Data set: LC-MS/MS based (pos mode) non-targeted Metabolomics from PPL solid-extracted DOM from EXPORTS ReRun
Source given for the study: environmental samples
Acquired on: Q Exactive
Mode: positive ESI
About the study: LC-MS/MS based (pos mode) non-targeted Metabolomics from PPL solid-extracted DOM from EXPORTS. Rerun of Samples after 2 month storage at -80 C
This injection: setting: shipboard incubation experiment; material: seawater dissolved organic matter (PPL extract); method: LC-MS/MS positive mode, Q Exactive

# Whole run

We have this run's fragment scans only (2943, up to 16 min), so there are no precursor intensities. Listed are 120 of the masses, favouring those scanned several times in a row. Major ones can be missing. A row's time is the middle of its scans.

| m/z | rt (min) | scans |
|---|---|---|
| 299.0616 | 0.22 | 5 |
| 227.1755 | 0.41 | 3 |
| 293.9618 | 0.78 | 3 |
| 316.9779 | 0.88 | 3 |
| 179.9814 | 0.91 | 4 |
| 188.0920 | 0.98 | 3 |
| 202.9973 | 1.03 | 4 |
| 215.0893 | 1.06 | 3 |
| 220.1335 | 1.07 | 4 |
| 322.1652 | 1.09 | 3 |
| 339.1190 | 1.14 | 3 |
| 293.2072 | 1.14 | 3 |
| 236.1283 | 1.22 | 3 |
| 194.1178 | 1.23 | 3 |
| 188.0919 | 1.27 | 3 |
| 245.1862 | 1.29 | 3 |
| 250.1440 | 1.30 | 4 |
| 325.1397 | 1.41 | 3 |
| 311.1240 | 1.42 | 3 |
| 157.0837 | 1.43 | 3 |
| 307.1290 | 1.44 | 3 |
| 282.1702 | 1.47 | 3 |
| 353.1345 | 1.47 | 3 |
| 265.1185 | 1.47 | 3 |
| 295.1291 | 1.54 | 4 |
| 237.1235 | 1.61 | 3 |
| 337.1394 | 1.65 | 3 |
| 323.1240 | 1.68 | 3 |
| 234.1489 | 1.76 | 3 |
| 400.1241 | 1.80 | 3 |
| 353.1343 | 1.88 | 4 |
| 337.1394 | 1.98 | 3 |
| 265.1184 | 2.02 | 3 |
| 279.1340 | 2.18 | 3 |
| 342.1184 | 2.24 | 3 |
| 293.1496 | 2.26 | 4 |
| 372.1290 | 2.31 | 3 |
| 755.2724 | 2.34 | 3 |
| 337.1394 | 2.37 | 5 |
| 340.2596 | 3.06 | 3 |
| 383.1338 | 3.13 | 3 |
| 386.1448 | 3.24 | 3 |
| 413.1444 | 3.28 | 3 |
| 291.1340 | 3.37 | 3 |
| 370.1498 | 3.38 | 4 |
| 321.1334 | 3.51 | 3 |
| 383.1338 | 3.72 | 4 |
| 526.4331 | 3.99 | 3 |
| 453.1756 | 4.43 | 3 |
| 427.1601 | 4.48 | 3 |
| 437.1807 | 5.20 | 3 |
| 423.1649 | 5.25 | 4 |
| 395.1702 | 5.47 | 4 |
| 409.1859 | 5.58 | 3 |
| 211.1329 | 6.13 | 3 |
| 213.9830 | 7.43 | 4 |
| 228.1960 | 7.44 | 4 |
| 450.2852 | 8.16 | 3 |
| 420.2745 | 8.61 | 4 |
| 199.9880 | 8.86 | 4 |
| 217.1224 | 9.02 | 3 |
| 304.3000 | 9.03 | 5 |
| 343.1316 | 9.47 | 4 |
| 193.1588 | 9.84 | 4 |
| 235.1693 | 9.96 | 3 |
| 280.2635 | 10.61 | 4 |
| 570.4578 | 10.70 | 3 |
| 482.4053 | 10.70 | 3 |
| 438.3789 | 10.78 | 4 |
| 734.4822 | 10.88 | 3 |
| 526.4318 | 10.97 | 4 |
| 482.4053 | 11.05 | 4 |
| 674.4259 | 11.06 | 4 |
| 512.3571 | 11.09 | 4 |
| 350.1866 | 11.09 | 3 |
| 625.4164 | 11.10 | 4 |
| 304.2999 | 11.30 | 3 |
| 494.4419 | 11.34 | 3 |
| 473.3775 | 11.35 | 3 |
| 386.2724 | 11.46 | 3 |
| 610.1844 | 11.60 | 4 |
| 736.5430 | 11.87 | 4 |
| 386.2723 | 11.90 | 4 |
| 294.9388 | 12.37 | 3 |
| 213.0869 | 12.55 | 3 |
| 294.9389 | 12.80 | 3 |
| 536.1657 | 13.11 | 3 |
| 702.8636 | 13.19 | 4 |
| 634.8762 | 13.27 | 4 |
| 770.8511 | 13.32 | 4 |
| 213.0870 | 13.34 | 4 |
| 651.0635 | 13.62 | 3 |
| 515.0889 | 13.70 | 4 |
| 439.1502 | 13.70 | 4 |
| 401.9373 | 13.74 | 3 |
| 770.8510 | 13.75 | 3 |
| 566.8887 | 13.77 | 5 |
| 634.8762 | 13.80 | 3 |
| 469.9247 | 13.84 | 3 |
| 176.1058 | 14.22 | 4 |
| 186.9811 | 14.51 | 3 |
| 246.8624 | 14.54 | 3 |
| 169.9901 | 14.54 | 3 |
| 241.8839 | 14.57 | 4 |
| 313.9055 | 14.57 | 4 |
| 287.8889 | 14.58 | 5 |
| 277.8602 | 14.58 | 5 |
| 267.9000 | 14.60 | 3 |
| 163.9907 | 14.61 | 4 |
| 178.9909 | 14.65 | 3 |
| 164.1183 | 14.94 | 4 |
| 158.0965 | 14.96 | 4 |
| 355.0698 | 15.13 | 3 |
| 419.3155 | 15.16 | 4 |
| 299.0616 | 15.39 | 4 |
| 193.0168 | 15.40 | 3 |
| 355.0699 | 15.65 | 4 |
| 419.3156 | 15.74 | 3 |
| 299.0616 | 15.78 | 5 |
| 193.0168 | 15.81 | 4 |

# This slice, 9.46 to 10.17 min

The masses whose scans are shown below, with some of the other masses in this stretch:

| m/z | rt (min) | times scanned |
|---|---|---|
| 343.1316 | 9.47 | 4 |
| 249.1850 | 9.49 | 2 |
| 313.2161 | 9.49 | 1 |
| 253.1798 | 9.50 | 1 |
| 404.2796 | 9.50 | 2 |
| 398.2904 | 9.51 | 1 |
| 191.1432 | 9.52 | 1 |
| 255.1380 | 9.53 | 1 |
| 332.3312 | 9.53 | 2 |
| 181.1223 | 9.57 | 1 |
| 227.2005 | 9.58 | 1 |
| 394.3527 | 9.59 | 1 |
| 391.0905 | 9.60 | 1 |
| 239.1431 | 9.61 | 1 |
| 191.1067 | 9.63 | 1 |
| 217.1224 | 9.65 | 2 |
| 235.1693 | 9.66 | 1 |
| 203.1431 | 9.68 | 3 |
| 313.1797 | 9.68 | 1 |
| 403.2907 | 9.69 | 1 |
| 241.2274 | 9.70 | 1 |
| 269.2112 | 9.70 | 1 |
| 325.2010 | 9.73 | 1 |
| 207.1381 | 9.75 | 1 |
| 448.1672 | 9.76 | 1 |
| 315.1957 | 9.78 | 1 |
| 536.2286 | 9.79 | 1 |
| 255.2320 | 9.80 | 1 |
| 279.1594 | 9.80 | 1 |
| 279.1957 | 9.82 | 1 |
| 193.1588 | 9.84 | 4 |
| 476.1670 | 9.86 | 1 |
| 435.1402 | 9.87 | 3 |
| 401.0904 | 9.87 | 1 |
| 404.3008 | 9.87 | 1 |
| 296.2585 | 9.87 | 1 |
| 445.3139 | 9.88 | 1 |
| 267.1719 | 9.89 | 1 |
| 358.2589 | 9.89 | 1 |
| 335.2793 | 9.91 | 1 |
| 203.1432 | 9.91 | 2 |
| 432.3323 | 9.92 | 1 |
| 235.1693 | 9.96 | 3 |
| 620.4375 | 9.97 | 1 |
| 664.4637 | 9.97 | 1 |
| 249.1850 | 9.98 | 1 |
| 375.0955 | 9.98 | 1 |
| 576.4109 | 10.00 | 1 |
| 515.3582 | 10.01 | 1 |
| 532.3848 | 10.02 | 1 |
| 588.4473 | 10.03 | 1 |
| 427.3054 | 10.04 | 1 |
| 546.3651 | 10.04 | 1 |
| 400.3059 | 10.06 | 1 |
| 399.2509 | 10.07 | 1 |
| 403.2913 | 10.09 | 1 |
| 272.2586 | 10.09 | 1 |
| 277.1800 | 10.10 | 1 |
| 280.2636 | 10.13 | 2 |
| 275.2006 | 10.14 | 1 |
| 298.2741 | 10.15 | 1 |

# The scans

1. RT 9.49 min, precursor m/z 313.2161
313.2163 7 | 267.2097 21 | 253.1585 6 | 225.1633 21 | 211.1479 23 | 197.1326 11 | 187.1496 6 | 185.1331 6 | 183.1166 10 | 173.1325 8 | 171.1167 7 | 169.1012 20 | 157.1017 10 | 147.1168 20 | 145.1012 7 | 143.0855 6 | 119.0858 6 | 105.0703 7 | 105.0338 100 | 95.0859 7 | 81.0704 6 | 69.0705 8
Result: Composition C21H29O2+; not identified further.
Fragment ions: 313.2163: C21H29O2+ (precursor); 211.1479: C16H19+; 197.1326: C15H17+; 187.1496: C14H19+; 185.1331: C14H17+; 183.1166: C14H15+; 173.1325: C13H17+; 171.1167: C13H15+; 169.1012: C13H13+; 157.1017: C12H13+; 147.1168: C11H15+; 145.1012: C11H13+; 143.0855: C11H11+; 119.0858: C9H11+; 105.0703: C8H9+; 105.0338: C7H5O+; 95.0859: C7H11+; 81.0704: C6H9+; 69.0705: C5H9+

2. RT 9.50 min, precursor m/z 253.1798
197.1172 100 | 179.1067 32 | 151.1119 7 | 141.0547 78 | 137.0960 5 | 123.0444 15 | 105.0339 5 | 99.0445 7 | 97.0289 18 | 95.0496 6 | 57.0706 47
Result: Likely formula C15H24O3 ([M+H]+, ion C15H25O3+).
Fragment ions: 197.1172: C11H17O3+ (loss of C4H8); 179.1067: C11H15O2+ (loss of C4H10O); 151.1119: C10H15O+; 141.0547: C7H9O3+; 137.0960: C9H13O+; 123.0444: C7H7O2+; 105.0339: C7H5O+; 99.0445: C5H7O2+; 97.0289: C5H5O2+; 95.0496: C6H7O+; 57.0706: C4H9+
Possible structures for C15H24O3 [M+H]+ (probability): 5,7-ditert-butyl-8-oxabicyclo[3.2.1]octane-3,6-dione, CC(C)(C)C1C(=O)C2(C(C)(C)C)CC(=O)CC1O2 0.09; CC(C)(C)CC(=O)C=CC=CC(=O)OC(C)(C)C (in silico) 0.04; none of these 0.87

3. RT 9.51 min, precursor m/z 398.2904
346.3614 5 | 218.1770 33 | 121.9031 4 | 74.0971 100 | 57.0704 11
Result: Composition C22H40NO5+; not identified further.
Fragment ions: 74.0971: C4H12N+; 57.0704: C4H9+

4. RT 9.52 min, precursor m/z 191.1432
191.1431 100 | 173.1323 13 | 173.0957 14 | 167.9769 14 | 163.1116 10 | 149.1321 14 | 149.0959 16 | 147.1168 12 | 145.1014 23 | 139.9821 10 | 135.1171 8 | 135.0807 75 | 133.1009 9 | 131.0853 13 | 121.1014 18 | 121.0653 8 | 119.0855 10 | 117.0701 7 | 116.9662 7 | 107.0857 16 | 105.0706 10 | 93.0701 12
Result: Composition C13H19O+; not identified further.
Fragment ions: 191.1431: C13H19O+ (precursor); 173.1323: C13H17+ (loss of H2O); 163.1116: C11H15O+ (loss of C2H4); 149.1321: C11H17+ (loss of C2H2O); 149.0959: C10H13O+ (loss of C3H6); 147.1168: C11H15+ (loss of C2H4O); 145.1014: C11H13+ (loss of C2H6O); 135.1171: C10H15+ (loss of C3H4O); 135.0807: C9H11O+ (loss of C4H8); 133.1009: C10H13+ (loss of C3H6O); 131.0853: C10H11+ (loss of C3H8O); 121.1014: C9H13+ (loss of C4H6O); 121.0653: C8H9O+ (loss of C5H10); 119.0855: C9H11+ (loss of C4H8O); 117.0701: C9H9+ (loss of C4H10O); 107.0857: C8H11+ (loss of C5H8O); 105.0706: C8H9+ (loss of C5H10O); 93.0701: C7H9+ (loss of C6H10O)

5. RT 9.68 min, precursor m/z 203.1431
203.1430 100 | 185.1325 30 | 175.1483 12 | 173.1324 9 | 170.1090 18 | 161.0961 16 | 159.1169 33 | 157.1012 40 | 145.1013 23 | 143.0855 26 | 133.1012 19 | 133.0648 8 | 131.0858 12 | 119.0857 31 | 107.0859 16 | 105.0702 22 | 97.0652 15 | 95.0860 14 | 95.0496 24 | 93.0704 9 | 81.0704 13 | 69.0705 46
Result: Composition C14H19O+; not identified further.
Fragment ions: 203.1430: C14H19O+ (precursor); 185.1325: C14H17+ (loss of H2O); 175.1483: C13H19+ (loss of CO); 173.1324: C13H17+ (loss of CH2O); 170.1090: C13H14+•; 161.0961: C11H13O+ (loss of C3H6); 159.1169: C12H15+ (loss of C2H4O); 157.1012: C12H13+ (loss of C2H6O); 145.1013: C11H13+ (loss of C3H6O); 143.0855: C11H11+ (loss of C3H8O); 133.1012: C10H13+ (loss of C4H6O); 133.0648: C9H9O+ (loss of C5H10); 131.0858: C10H11+ (loss of C4H8O); 119.0857: C9H11+ (loss of C5H8O); 107.0859: C8H11+ (loss of C6H8O); 105.0702: C8H9+ (loss of C6H10O); 97.0652: C6H9O+; 95.0860: C7H11+; 95.0496: C6H7O+; 93.0704: C7H9+; 81.0704: C6H9+; 69.0705: C5H9+

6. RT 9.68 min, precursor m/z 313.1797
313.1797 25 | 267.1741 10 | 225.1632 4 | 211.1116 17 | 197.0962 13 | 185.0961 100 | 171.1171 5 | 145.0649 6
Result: Composition C20H25O3+; not identified further.
Fragment ions: 313.1797: C20H25O3+ (precursor); 211.1116: C15H15O+; 197.0962: C14H13O+; 185.0961: C13H13O+; 171.1171: C13H15+; 145.0649: C10H9O+

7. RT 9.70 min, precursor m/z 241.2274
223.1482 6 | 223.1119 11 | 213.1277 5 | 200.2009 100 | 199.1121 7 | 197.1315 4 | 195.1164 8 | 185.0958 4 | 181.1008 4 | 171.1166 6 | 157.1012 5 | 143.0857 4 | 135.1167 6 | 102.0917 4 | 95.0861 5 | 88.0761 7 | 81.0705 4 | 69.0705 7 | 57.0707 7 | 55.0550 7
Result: Composition C14H29N2O+; not identified further.
Fragment ions: 200.2009: C12H26NO+ (loss of C2H3N); 102.0917: C5H12NO+; 95.0861: C7H11+; 88.0761: C4H10NO+; 81.0705: C6H9+; 69.0705: C5H9+; 57.0707: C4H9+; 55.0550: C4H7+

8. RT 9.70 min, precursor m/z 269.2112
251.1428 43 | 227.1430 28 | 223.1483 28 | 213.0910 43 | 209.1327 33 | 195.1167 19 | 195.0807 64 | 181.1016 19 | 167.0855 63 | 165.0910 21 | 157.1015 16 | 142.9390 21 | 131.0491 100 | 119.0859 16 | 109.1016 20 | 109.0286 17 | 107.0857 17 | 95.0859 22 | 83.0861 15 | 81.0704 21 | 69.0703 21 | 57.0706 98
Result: Composition C16H29O3+; not identified further.

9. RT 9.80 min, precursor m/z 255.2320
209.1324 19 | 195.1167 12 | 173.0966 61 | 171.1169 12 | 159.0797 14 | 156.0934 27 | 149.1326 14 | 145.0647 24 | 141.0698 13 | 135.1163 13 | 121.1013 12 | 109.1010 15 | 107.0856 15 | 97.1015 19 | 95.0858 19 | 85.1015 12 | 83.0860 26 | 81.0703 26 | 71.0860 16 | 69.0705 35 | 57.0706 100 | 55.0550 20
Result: Composition C16H31O2+; not identified further.
Fragment ions: 135.1163: C10H15+; 121.1013: C9H13+; 109.1010: C8H13+; 107.0856: C8H11+; 97.1015: C7H13+; 95.0858: C7H11+; 85.1015: C6H13+; 83.0860: C6H11+; 81.0703: C6H9+; 71.0860: C5H11+; 69.0705: C5H9+; 57.0706: C4H9+; 55.0550: C4H7+

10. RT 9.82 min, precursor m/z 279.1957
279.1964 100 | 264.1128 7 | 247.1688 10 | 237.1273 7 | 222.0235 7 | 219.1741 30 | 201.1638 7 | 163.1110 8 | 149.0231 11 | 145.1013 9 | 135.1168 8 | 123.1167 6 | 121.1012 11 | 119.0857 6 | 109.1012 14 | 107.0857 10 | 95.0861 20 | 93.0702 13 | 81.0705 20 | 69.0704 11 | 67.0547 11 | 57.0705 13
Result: Composition C17H27O3+; not identified further.
Fragment ions: 279.1964: C17H27O3+ (precursor); 219.1741: C15H23O+ (loss of C2H4O2); 201.1638: C15H21+ (loss of C2H6O3); 145.1013: C11H13+; 135.1168: C10H15+; 123.1167: C9H15+; 121.1012: C9H13+; 119.0857: C9H11+; 109.1012: C8H13+; 107.0857: C8H11+; 95.0861: C7H11+; 93.0702: C7H9+; 81.0705: C6H9+; 69.0704: C5H9+; 67.0547: C5H7+; 57.0705: C4H9+

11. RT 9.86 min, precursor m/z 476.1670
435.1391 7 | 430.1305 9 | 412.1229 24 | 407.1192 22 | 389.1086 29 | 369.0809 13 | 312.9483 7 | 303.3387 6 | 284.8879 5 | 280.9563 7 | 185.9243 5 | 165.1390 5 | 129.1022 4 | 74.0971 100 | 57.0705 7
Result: Low-mass fragments fit 165.1390 C10H17N2+, 74.0971 C4H12N+, 57.0705 C4H9+.

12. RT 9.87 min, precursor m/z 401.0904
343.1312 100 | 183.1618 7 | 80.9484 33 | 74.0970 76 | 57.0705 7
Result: Low-mass fragments fit 74.0970 C4H12N+, 57.0705 C4H9+.

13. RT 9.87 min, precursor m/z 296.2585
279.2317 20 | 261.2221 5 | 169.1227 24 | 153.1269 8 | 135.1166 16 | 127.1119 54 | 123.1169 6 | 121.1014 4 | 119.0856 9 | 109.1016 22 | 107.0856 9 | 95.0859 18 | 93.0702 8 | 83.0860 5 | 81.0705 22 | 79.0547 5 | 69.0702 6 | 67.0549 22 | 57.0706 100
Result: Composition C18H34NO2+; not identified further.
Fragment ions: 261.2221: C18H29O+ (loss of H2O + NH3); 169.1227: C10H17O2+; 153.1269: C10H17O+; 135.1166: C10H15+; 127.1119: C8H15O+; 123.1169: C9H15+; 121.1014: C9H13+; 119.0856: C9H11+; 109.1016: C8H13+; 107.0856: C8H11+; 95.0859: C7H11+; 93.0702: C7H9+; 83.0860: C6H11+; 81.0705: C6H9+; 79.0547: C6H7+; 69.0702: C5H9+; 67.0549: C5H7+; 57.0706: C4H9+

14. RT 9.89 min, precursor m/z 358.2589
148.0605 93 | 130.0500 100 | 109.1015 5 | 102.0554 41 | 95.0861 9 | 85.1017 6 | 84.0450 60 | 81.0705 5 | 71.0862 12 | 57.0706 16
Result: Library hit: CCCCCCCCCCCCCC(=O)NC(CCC(=O)O)C(=O)O; C19H35NO5; [M+H]+. The spectrum does not place double bonds or branches.
Fragment ions: 148.0605: C5H10NO4+; 130.0500: C5H8NO3+; 109.1015: C8H13+; 102.0554: C4H8NO2+; 95.0861: C7H11+; 85.1017: C6H13+; 84.0450: C4H6NO+; 81.0705: C6H9+

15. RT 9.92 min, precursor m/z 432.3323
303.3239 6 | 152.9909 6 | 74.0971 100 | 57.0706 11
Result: Tentative composition C23H46NO6+.
Fragment ions: 74.0971: C4H12N+; 57.0706: C4H9+

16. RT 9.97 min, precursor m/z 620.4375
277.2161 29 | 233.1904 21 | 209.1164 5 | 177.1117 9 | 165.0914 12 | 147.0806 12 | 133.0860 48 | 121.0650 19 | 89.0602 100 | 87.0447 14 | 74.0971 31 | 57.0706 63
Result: Composition C32H62NO10+; not identified further.
Fragment ions: 233.1904: C16H25O+; 165.0914: C10H13O2+; 147.0806: C10H11O+; 133.0860: C6H13O3+; 121.0650: C8H9O+; 89.0602: C4H9O2+; 87.0447: C4H7O2+; 57.0706: C4H9+

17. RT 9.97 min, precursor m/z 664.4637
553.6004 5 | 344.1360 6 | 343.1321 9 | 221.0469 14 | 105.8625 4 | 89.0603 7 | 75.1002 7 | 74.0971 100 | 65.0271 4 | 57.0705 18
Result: Composition C34H66NO11+; not identified further. This scan alone may not settle the call.
Fragment ions: 344.1360: C15H22NO8+; 89.0603: C4H9O2+; 57.0705: C4H9+

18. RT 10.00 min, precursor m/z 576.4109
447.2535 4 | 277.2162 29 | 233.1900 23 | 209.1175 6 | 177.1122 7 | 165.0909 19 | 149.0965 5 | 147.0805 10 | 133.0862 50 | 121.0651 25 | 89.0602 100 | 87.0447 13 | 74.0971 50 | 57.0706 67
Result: Composition C30H58NO9+; not identified further.
Fragment ions: 277.2162: C18H29O2+; 233.1900: C16H25O+; 209.1175: C12H17O3+; 177.1122: C8H17O4+; 165.0909: C10H13O2+; 149.0965: C10H13O+; 147.0805: C10H11O+; 133.0862: C6H13O3+; 121.0651: C8H9O+; 89.0602: C4H9O2+; 87.0447: C4H7O2+; 57.0706: C4H9+

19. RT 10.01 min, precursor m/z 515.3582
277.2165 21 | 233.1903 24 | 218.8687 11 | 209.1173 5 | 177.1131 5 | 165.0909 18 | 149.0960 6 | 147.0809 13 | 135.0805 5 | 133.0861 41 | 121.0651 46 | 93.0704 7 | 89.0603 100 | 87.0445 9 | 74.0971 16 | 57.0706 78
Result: Likely CC(C)(C)CC(C)(C)c1ccc(OCCOCCOCCOCCOCCOCCOCCO)cc1 (C28H50O8, [M+H]+).
Fragment ions: 277.2165: C18H29O2+; 233.1903: C16H25O+; 209.1173: C12H17O3+; 165.0909: C10H13O2+; 149.0960: C10H13O+; 147.0809: C10H11O+; 135.0805: C9H11O+; 121.0651: C8H9O+; 93.0704: C7H9+; 87.0445: C4H7O2+; 57.0706: C4H9+
Possible structures for C28H50O8 [M+H]+ (probability): CC(C)(C)CC(C)(C)c1ccc(OCCOCCOCCOCCOCCOCCOCCO)cc1 0.72; none of these 0.28

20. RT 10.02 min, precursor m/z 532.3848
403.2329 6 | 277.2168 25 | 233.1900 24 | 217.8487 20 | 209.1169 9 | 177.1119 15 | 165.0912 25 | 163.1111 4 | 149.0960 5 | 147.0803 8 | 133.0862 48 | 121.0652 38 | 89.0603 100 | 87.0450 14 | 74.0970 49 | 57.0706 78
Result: Elutes with scan 19, and the two masses fit one molecule, C28H50O8, as [M+H]+ there and [M+NH4]+ here. So this ion is probably C28H54NO8+.
Fragment ions: 403.2329: C20H35O8+; 277.2168: C18H29O2+; 233.1900: C16H25O+; 165.0912: C10H13O2+; 149.0960: C10H13O+; 147.0803: C10H11O+; 121.0652: C8H9O+; 87.0450: C4H7O2+; 57.0706: C4H9+

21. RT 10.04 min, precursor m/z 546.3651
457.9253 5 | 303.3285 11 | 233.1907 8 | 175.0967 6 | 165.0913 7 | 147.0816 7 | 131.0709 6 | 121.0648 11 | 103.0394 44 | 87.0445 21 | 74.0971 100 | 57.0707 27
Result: Composition C28H52NO9+; not identified further.
Fragment ions: 233.1907: C16H25O+; 175.0967: C8H15O4+; 165.0913: C10H13O2+; 147.0816: C10H11O+; 131.0709: C6H11O3+; 121.0648: C8H9O+; 103.0394: C4H7O3+; 87.0445: C4H7O2+; 57.0707: C4H9+

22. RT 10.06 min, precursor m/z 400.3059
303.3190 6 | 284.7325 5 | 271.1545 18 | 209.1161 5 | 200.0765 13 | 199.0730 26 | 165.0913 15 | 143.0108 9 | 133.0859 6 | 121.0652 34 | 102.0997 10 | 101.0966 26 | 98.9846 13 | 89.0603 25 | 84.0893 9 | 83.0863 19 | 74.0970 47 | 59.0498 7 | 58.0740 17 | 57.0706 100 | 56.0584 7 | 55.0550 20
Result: Composition C22H42NO5+; not identified further.
Fragment ions: 271.1545: C14H23O5+; 165.0913: C10H13O2+; 121.0652: C8H9O+; 101.0966: C6H13O+; 83.0863: C6H11+; 59.0498: C3H7O+; 57.0706: C4H9+; 55.0550: C4H7+

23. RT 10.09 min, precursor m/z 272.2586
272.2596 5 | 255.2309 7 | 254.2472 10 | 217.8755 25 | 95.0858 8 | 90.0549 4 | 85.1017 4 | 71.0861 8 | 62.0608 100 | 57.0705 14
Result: Fragments are those of a N-acylethanolamine. Mass fits NAE 14:0, C16H33NO2, as [M+H]+.
Fragment ions: 272.2596: C16H34NO2+ (precursor); 95.0858: C7H11+; 90.0549: C3H8NO2+; 85.1017: C6H13+; 71.0861: C5H11+; 62.0608: C2H8NO+; 57.0705: C4H9+

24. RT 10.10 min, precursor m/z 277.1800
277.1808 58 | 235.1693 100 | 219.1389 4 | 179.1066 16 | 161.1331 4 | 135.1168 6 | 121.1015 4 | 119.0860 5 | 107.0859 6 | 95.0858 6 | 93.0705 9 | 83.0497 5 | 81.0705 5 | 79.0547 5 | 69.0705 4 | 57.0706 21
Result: Composition C17H25O3+; not identified further.
Fragment ions: 277.1808: C17H25O3+ (precursor); 235.1693: C15H23O2+ (loss of C2H2O); 219.1389: C14H19O2+ (loss of C3H6O); 179.1066: C11H15O2+ (loss of C6H10O); 161.1331: C12H17+; 135.1168: C10H15+; 121.1015: C9H13+; 119.0860: C9H11+; 107.0859: C8H11+; 95.0858: C7H11+; 93.0705: C7H9+; 83.0497: C5H7O+; 81.0705: C6H9+; 79.0547: C6H7+; 69.0705: C5H9+; 57.0706: C4H9+

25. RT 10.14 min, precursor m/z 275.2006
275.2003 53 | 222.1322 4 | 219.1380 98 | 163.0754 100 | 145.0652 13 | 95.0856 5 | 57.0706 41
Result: Likely formula C18H26O2 ([M+H]+, ion C18H27O2+).
Fragment ions: 275.2003: C18H27O2+ (precursor); 219.1380: C14H19O2+ (loss of C4H8); 163.0754: C10H11O2+; 145.0652: C10H9O+; 95.0856: C7H11+; 57.0706: C4H9+
Possible structures for C18H26O2 [M+H]+ (probability): 4-(3,5-ditert-butyl-4-hydroxyphenyl)but-3-en-2-one, CC(=O)C=Cc1cc(C(C)(C)C)c(O)c(C(C)(C)C)c1 0.20; 3-(3,5-ditert-butyl-4-hydroxyphenyl)-2-methylprop-2-enal, CC(C=O)=Cc1cc(C(C)(C)C)c(O)c(C(C)(C)C)c1 0.15; none of these 0.65

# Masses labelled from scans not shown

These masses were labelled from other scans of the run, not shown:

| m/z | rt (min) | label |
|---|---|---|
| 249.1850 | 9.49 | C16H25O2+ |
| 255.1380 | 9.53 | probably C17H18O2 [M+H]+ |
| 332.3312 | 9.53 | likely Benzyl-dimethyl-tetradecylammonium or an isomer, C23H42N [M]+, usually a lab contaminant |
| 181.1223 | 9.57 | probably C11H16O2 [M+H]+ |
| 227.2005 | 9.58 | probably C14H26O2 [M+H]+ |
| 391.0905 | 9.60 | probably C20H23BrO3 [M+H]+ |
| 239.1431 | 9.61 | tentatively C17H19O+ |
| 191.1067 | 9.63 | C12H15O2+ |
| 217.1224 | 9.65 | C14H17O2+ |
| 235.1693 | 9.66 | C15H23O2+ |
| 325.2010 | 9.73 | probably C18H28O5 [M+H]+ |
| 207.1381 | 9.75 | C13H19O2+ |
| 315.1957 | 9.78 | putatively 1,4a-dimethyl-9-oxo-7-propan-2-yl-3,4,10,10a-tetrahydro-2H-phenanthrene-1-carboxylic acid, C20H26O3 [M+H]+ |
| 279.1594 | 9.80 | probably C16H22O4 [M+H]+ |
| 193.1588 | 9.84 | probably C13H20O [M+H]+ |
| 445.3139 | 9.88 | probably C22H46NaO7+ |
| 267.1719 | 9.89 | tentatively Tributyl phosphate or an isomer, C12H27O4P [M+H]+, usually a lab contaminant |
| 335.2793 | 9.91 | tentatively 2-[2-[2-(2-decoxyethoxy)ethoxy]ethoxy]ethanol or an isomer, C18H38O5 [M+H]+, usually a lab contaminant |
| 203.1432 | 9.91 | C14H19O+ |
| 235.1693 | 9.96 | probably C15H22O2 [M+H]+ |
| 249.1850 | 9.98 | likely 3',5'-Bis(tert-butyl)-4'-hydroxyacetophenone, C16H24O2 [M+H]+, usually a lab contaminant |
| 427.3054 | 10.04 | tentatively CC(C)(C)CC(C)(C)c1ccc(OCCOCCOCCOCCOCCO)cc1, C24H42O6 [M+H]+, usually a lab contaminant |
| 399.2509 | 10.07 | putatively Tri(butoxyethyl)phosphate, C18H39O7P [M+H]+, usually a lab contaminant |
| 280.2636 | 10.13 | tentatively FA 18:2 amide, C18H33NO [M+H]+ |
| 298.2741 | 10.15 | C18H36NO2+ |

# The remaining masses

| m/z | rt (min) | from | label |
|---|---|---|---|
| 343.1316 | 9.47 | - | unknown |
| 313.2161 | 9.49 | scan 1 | C21H29O2+ |
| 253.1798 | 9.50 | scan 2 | probably C15H24O3 [M+H]+ |
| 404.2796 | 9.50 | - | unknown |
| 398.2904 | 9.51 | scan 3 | C22H40NO5+ |
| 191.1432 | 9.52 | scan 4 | C13H19O+ |
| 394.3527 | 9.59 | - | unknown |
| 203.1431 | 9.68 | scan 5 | C14H19O+ |
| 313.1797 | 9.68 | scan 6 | C20H25O3+ |
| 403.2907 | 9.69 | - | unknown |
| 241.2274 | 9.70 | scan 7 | C14H29N2O+ |
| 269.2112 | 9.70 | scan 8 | probably C16H29O3+ |
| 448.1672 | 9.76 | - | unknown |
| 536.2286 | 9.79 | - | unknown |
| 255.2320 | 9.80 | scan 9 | C16H31O2+ |
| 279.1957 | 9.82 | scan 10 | C17H27O3+ |
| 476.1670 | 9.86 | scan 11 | unknown |
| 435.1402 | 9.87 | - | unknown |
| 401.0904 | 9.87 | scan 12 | unknown |
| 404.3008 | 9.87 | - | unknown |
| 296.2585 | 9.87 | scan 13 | C18H34NO2+ |
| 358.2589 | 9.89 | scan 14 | putatively CCCCCCCCCCCCCC(=O)NC(CCC(=O)O)C(=O)O or an isomer, C19H35NO5 [M+H]+ |
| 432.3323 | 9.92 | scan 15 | tentatively C23H46NO6+ |
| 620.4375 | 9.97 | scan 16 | C32H62NO10+, in a PEG-type series, so probably a contaminant |
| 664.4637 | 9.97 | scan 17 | probably C34H66NO11+, in a PEG-type series, so probably a contaminant |
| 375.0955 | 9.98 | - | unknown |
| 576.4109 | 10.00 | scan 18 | C30H58NO9+, in a PEG-type series, so probably a contaminant |
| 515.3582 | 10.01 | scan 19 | likely CC(C)(C)CC(C)(C)c1ccc(OCCOCCOCCOCCOCCOCCOCCO)cc1, C28H50O8 [M+H]+, usually a lab contaminant |
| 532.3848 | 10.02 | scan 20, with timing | probably [M+NH4]+ of the molecule that gives 515.3582 (C28H50O8), usually a lab contaminant |
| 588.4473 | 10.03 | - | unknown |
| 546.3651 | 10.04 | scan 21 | C28H52NO9+ |
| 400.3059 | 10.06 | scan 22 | C22H42NO5+, in a PEG-type series, so probably a contaminant |
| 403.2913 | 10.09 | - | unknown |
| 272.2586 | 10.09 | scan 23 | NAE 14:0, C16H33NO2 [M+H]+ |
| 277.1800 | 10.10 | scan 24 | C17H25O3+ |
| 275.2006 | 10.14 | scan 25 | probably C18H26O2 [M+H]+ |

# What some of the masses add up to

- At 10.01 min, 2 masses probably come from one molecule, likely CC(C)(C)CC(C)(C)c1ccc(OCCOCCOCCOCCOCCOCCOCCO)cc1 (C28H50O8), usually a lab contaminant: 515.3582 [M+H]+ and 532.3848 [M+NH4]+.